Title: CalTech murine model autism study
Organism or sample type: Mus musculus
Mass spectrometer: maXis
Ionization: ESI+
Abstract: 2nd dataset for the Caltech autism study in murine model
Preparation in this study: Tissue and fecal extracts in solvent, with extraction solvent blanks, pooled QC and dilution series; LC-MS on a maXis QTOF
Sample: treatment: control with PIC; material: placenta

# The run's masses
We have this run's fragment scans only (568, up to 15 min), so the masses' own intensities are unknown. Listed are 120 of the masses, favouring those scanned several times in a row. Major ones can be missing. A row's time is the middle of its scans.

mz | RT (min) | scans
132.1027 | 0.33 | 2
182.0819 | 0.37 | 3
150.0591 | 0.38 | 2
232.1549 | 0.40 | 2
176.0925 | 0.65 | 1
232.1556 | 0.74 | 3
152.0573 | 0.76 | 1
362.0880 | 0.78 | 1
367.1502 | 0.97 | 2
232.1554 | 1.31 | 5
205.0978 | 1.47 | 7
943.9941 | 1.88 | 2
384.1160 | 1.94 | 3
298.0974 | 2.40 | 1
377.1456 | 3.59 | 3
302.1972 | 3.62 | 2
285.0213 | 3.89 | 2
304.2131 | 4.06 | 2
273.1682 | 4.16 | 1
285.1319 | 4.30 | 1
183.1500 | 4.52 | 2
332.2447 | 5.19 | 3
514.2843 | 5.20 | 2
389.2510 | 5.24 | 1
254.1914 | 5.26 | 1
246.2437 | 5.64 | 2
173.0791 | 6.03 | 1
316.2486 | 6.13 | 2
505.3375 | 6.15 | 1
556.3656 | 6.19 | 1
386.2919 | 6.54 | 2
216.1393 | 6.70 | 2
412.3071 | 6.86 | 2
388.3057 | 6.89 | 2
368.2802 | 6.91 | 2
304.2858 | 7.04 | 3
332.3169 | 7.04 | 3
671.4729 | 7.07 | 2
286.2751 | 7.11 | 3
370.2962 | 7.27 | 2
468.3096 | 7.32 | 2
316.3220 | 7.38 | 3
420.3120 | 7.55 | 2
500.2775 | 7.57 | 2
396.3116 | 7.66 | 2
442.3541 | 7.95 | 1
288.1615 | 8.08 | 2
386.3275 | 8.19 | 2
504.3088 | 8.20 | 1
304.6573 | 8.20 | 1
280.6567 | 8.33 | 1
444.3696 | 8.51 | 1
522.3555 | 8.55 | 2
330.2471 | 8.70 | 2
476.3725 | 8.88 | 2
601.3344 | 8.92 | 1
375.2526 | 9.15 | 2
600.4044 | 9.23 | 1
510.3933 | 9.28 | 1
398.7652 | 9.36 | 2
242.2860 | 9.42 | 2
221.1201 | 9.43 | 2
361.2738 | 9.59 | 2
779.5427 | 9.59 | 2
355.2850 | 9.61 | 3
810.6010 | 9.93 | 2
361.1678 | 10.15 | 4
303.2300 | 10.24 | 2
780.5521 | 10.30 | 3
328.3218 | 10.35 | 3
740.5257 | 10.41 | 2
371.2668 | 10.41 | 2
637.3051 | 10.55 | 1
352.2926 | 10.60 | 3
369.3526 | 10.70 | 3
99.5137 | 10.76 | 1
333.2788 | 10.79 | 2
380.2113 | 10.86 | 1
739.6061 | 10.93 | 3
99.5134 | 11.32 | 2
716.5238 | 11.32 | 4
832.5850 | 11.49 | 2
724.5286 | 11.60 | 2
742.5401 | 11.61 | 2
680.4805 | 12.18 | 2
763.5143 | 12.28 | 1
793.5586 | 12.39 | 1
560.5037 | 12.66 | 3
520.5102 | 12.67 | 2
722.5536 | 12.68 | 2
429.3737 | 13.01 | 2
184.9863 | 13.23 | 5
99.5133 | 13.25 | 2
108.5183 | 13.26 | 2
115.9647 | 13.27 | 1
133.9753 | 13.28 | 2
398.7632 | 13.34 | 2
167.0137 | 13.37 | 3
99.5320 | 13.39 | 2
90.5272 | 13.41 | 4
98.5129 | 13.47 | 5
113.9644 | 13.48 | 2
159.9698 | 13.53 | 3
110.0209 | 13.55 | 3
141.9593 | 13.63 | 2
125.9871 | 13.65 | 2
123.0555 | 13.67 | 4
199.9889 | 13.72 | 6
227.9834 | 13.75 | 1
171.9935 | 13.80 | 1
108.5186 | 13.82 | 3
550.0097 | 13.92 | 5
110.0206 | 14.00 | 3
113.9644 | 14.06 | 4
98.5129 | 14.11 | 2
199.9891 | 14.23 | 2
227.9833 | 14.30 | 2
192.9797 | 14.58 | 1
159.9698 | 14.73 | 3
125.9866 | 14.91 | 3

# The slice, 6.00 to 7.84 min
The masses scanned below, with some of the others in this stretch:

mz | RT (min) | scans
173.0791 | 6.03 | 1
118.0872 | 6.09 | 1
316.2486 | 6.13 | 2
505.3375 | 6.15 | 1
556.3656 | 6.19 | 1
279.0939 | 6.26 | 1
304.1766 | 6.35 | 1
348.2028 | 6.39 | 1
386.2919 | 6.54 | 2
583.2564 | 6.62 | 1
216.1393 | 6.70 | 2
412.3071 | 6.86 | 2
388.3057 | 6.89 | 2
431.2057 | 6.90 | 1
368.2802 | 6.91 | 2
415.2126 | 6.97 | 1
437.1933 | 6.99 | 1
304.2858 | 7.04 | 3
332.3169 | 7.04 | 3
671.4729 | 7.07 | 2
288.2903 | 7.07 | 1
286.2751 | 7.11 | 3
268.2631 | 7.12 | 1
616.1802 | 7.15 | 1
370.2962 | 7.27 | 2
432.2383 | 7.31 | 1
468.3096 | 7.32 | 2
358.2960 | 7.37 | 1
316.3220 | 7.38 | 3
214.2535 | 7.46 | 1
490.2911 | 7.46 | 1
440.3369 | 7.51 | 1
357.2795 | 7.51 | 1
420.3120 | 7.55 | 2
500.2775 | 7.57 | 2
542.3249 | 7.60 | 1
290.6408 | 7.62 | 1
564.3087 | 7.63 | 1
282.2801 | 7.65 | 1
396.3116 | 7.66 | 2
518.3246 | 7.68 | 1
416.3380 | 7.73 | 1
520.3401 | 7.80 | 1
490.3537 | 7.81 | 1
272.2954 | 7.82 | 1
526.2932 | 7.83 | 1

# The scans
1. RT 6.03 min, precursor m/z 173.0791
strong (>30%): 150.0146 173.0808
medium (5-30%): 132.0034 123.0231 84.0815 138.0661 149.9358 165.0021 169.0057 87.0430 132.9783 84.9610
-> Not annotated.

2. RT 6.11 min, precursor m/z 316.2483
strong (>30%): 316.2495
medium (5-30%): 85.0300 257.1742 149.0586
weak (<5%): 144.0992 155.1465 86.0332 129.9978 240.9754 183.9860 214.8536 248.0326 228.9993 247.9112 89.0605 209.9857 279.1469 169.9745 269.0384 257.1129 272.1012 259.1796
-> Best ion formula, uncertain: C17H34NO4+. A better scan would help confirm this.

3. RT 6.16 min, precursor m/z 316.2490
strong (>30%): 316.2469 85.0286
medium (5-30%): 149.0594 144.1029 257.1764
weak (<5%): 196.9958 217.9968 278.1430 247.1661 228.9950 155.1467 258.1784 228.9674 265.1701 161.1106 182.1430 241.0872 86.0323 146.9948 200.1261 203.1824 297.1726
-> Fragments are those of a acylcarnitine. Mass fits CAR 10:0, C17H33NO4, as [M+H]+.
Peaks: 85.0286 C4H5O2+; 144.1029 C7H14NO2+; 149.0594 C9H9O2+; 257.1764 C14H25O4+; 316.2469 C17H34NO4+ (precursor)

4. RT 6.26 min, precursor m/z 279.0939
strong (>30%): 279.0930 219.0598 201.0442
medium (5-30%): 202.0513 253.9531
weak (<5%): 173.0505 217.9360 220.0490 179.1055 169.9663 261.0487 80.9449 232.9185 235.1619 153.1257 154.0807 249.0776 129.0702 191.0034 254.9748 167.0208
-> Ion formula C18H16OP+; adduct and structure open.

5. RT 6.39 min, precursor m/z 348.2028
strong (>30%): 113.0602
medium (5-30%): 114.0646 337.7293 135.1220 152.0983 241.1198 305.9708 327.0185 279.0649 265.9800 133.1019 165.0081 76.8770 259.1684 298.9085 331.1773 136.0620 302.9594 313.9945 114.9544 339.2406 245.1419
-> Best ion formula, uncertain: C16H30NO7+.
Structure candidates for C16H26O7 [M+NH4]+, most likely first: Tetraethylene glycol dimethacrylate, C=C(C)C(=O)OCCOCCOCCOCCOC(=O)C(=C)C: 0.44; not listed: 0.56
Peaks: 113.0602 C6H9O2+; 133.1019 C10H13+; 331.1773 C16H27O7+

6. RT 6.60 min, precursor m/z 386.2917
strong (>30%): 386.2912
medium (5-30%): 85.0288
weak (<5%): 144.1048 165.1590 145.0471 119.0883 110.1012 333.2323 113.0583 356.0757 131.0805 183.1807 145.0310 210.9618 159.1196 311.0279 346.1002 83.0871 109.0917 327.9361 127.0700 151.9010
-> Best ion formula, uncertain: C21H40NO5+. A better scan would help confirm this.

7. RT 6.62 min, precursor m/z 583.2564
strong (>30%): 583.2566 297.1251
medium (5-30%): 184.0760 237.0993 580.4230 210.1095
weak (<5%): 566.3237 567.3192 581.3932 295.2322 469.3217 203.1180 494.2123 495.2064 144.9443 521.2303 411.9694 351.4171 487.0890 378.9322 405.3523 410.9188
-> Ion C33H35N4O6+, likely [M+H]+ of C33H34N4O6; structure open.
Peaks: 184.0760 C12H10NO+; 203.1180 C12H15N2O+; 210.1095 C6H16N3O5+; 237.0993 C10H13N4O3+; 297.1251 C17H17N2O3+; 521.2303 C32H31N3O4+•; 583.2566 C33H35N4O6+ (precursor)

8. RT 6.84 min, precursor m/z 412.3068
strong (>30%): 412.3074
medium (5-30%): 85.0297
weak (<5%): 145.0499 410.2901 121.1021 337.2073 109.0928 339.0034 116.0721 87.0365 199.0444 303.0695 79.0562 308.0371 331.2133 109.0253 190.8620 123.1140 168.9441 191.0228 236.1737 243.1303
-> Best ion formula, uncertain: C23H42NO5+.

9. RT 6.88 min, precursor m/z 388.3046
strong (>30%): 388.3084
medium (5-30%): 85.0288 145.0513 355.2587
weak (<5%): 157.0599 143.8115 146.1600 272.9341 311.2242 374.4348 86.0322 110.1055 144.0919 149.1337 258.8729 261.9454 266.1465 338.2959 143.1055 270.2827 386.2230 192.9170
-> Best ion formula, uncertain: C21H42NO5+. A better scan would help confirm this.

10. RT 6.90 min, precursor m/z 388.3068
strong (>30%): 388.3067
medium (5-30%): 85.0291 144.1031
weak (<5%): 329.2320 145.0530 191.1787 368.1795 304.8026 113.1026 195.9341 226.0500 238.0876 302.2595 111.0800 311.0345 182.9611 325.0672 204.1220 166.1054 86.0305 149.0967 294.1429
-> Level 3: CAR 14:0;O | C21H41NO5 | [M+H]+. The places of the oxygens and of any double bond are not determined.
Peaks: 85.0291 C4H5O2+; 144.1031 C7H14NO2+; 329.2320 C18H33O5+; 388.3067 C21H42NO5+ (precursor)

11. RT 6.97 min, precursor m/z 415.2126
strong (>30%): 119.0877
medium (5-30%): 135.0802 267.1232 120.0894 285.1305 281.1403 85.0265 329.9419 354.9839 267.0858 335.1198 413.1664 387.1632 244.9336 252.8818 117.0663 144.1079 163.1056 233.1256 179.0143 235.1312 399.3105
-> Ion formula C24H31O6+; adduct and structure open. Much of the strong signal is not assigned to this ion.

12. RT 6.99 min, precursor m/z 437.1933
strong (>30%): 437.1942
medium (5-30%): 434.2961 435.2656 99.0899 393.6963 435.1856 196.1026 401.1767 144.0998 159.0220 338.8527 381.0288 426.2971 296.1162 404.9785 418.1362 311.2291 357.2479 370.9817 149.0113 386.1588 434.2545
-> Ion formula C24H30NaO6+; adduct and structure open. Another ion of the same compound would help confirm this.

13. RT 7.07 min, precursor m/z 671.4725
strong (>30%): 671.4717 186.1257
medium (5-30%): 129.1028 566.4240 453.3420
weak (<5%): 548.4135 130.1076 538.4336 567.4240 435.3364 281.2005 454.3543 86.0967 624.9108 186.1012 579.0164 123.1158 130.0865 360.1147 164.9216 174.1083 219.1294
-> Ion C33H63N6O8+, likely [M+H]+ of C33H62N6O8; structure open.
Peaks: 86.0967 C5H12N+; 129.1028 C6H13N2O+; 130.0865 C6H12NO2+; 454.3543 C26H48NO5+; 567.4240 C29H55N6O5+; 671.4717 C33H63N6O8+ (precursor)

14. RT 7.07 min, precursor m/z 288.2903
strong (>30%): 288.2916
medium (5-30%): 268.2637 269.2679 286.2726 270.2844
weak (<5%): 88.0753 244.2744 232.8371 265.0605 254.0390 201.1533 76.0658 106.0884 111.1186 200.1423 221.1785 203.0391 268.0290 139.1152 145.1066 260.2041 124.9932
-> Ion formula C17H38NO2+; adduct and structure open.

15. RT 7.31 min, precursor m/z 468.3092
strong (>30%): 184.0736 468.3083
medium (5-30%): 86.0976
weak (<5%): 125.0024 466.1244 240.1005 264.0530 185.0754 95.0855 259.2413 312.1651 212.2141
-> Ion formula C22H47NO7P+; adduct and structure open. Class: Glycerophospholipids. A better scan would help confirm this.
Peaks: 86.0976 C5H12N+; 184.0736 C5H15NO4P+; 468.3083 C22H47NO7P+ (precursor)

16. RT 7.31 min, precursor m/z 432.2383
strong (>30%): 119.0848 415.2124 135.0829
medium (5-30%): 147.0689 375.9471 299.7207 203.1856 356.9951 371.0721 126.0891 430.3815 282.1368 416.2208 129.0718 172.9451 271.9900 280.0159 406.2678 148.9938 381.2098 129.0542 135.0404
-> Best ion formula, uncertain: C24H34NO6+. Much of the strong signal is not assigned to this ion.

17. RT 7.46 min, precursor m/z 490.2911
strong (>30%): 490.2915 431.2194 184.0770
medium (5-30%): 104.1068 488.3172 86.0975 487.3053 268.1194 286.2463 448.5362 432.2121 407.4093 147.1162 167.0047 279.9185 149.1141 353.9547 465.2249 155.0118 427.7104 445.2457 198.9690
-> Likely the lipid LPC 14:0 (C22H46NO7P, [M+Na]+).
Peaks: 86.0975 C5H12N+; 104.1068 C5H14NO+; 184.0770 C12H10NO+; 431.2194 C19H37NaO7P+; 432.2121 C18H36NNaO7P+; 490.2915 C22H46NNaO7P+ (precursor)

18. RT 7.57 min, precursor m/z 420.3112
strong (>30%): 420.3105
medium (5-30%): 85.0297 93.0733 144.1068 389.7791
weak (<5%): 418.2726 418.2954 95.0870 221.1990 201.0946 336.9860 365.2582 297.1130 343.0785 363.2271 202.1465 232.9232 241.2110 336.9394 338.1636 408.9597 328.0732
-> Best ion formula, uncertain: C25H42NO4+.

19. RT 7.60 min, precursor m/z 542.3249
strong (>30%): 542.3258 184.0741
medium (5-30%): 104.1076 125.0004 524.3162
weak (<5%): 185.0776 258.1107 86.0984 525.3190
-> lysophosphatidylcholine; LPC 20:5; C28H48NO7P; [M+H]+.
Peaks: 104.1076 C5H14NO+; 125.0004 C2H6O4P+; 184.0741 C5H15NO4P+; 258.1107 C8H21NO6P+; 524.3162 C28H47NO6P+; 542.3258 C28H49NO7P+ (precursor)

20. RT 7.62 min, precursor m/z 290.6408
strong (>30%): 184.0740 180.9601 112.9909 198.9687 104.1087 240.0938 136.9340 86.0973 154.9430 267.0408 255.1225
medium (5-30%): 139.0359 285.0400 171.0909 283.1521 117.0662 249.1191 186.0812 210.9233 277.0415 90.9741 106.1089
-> Low-mass fragments fit 86.0973 C5H12N+.

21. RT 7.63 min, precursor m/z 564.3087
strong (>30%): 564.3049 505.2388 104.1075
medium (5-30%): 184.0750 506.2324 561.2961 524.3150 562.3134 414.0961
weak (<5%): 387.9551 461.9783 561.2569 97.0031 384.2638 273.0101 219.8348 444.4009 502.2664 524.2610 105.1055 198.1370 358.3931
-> Elutes with scan 19, and the two masses fit one molecule, C28H48NO7P, as [M+H]+ there and [M+Na]+ here. The ion is then C28H48NNaO7P+.

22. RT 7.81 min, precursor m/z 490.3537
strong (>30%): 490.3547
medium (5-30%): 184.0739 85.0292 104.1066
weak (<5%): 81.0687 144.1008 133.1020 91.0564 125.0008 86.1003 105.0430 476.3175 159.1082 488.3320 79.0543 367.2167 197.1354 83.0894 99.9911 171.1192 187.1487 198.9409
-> Low-mass fragments fit 133.1020 C10H13+, 104.1066 C5H14NO+, 85.0292 C4H5O2+, 79.0543 C6H7+.

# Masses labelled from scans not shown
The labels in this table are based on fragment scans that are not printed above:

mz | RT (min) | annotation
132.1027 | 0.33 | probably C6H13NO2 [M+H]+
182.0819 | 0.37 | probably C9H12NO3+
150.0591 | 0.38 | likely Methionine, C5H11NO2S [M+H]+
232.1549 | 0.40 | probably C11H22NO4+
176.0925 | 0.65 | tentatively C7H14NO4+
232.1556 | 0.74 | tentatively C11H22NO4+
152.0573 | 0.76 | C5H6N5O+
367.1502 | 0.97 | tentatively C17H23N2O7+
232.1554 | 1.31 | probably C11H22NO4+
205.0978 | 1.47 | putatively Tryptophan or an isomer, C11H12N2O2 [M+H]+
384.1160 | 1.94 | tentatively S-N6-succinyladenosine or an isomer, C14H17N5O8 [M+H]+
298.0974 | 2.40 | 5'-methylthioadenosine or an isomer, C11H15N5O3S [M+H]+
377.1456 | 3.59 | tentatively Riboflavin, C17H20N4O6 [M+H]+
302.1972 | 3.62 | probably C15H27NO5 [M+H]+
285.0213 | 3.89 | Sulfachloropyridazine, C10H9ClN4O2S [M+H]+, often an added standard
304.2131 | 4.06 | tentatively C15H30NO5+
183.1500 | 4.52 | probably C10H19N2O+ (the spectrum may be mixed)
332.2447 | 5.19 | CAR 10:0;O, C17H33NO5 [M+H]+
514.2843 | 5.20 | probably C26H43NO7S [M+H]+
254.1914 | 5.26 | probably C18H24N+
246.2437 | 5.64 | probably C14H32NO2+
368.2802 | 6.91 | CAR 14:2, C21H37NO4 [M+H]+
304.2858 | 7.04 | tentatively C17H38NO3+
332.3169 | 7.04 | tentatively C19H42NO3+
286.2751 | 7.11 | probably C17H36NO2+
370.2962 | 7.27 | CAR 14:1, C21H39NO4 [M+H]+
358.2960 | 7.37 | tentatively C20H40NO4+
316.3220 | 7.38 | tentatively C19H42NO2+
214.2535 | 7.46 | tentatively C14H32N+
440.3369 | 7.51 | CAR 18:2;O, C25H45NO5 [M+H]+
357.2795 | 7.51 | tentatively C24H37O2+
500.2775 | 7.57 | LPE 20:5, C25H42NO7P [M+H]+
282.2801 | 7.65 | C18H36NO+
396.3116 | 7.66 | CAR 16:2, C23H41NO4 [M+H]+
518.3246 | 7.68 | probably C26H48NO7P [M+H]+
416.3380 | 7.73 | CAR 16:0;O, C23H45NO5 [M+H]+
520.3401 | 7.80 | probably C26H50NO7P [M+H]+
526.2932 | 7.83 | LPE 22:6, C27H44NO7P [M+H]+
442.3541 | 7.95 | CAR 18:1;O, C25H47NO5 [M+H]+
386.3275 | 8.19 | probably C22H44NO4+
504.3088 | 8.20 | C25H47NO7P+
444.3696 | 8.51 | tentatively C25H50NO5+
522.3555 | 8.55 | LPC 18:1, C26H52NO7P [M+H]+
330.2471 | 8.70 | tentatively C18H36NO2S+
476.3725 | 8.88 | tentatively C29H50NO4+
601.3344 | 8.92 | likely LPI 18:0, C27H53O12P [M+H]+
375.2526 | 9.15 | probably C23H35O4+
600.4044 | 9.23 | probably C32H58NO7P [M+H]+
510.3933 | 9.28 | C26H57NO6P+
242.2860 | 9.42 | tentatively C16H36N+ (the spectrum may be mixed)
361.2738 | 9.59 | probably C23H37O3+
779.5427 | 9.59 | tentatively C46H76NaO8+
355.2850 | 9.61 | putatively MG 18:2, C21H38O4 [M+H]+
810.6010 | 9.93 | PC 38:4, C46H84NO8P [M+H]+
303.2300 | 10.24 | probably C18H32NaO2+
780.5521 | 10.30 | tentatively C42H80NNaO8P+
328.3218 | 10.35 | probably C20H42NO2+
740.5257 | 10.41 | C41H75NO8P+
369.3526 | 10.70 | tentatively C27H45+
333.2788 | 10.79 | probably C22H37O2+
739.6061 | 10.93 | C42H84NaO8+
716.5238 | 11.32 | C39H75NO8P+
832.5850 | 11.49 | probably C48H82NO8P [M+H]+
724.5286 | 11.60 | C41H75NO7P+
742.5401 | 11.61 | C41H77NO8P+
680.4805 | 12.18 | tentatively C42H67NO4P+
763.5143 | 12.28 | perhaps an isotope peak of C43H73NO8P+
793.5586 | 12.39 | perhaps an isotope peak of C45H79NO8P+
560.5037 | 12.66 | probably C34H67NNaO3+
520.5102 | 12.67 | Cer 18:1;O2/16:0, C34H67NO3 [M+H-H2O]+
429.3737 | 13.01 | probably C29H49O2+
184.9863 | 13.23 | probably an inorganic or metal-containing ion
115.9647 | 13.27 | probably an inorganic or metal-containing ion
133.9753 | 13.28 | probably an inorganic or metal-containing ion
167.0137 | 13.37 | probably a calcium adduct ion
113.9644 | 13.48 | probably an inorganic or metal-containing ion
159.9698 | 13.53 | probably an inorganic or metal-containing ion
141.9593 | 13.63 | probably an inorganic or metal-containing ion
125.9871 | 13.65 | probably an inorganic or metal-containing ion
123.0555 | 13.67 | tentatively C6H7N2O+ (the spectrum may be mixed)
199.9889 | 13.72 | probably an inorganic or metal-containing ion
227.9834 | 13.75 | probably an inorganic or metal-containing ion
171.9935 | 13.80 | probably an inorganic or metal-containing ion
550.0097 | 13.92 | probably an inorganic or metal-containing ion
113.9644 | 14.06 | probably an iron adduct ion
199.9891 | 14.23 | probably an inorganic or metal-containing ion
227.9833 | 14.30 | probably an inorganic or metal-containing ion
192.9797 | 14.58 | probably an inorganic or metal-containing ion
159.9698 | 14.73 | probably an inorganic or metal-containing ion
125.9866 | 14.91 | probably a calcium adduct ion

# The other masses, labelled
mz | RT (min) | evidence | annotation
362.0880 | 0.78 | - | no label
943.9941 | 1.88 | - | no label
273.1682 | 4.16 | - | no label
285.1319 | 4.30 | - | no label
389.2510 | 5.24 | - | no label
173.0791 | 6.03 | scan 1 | no label
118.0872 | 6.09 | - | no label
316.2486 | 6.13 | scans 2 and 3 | CAR 10:0, C17H33NO4 [M+H]+
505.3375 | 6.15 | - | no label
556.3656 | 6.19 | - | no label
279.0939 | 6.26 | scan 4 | probably C18H16OP+
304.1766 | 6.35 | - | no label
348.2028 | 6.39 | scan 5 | tentatively C16H30NO7+
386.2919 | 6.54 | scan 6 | tentatively C21H40NO5+
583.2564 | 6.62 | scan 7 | probably C33H34N4O6 [M+H]+
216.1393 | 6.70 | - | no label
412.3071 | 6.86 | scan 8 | tentatively C23H42NO5+
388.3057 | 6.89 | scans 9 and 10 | CAR 14:0;O, C21H41NO5 [M+H]+
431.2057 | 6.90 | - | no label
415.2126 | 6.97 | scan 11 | probably C24H31O6+ (the spectrum may be mixed)
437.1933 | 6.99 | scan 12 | probably C24H30NaO6+
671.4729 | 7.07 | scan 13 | probably C33H62N6O8 [M+H]+
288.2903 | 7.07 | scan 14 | probably C17H38NO2+
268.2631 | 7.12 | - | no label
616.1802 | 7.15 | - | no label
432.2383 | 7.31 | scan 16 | tentatively C24H34NO6+ (the spectrum may be mixed)
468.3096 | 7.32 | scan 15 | probably C22H47NO7P+
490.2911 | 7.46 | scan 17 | likely LPC 14:0, C22H46NO7P [M+Na]+
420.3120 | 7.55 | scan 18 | tentatively C25H42NO4+
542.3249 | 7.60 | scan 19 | LPC 20:5, C28H48NO7P [M+H]+
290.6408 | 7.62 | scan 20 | no label
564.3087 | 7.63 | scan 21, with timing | probably [M+Na]+ of the molecule that gives 542.3249 (LPC 20:5)
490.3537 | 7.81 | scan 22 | no label
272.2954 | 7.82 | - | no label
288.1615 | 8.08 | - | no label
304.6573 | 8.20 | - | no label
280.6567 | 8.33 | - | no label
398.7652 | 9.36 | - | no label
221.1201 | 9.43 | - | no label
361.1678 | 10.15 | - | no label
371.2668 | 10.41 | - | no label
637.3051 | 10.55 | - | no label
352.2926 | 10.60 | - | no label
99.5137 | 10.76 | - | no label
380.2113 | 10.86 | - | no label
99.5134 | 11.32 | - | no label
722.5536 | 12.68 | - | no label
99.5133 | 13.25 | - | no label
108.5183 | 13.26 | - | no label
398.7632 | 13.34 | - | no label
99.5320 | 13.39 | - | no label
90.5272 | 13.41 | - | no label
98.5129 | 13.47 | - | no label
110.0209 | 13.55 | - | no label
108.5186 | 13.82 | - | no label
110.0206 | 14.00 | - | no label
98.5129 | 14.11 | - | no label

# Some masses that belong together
- At 7.60 min, 2 masses probably come from one molecule, LPC 20:5 (C28H48NO7P): 542.3249 [M+H]+ and 564.3087 [M+Na]+.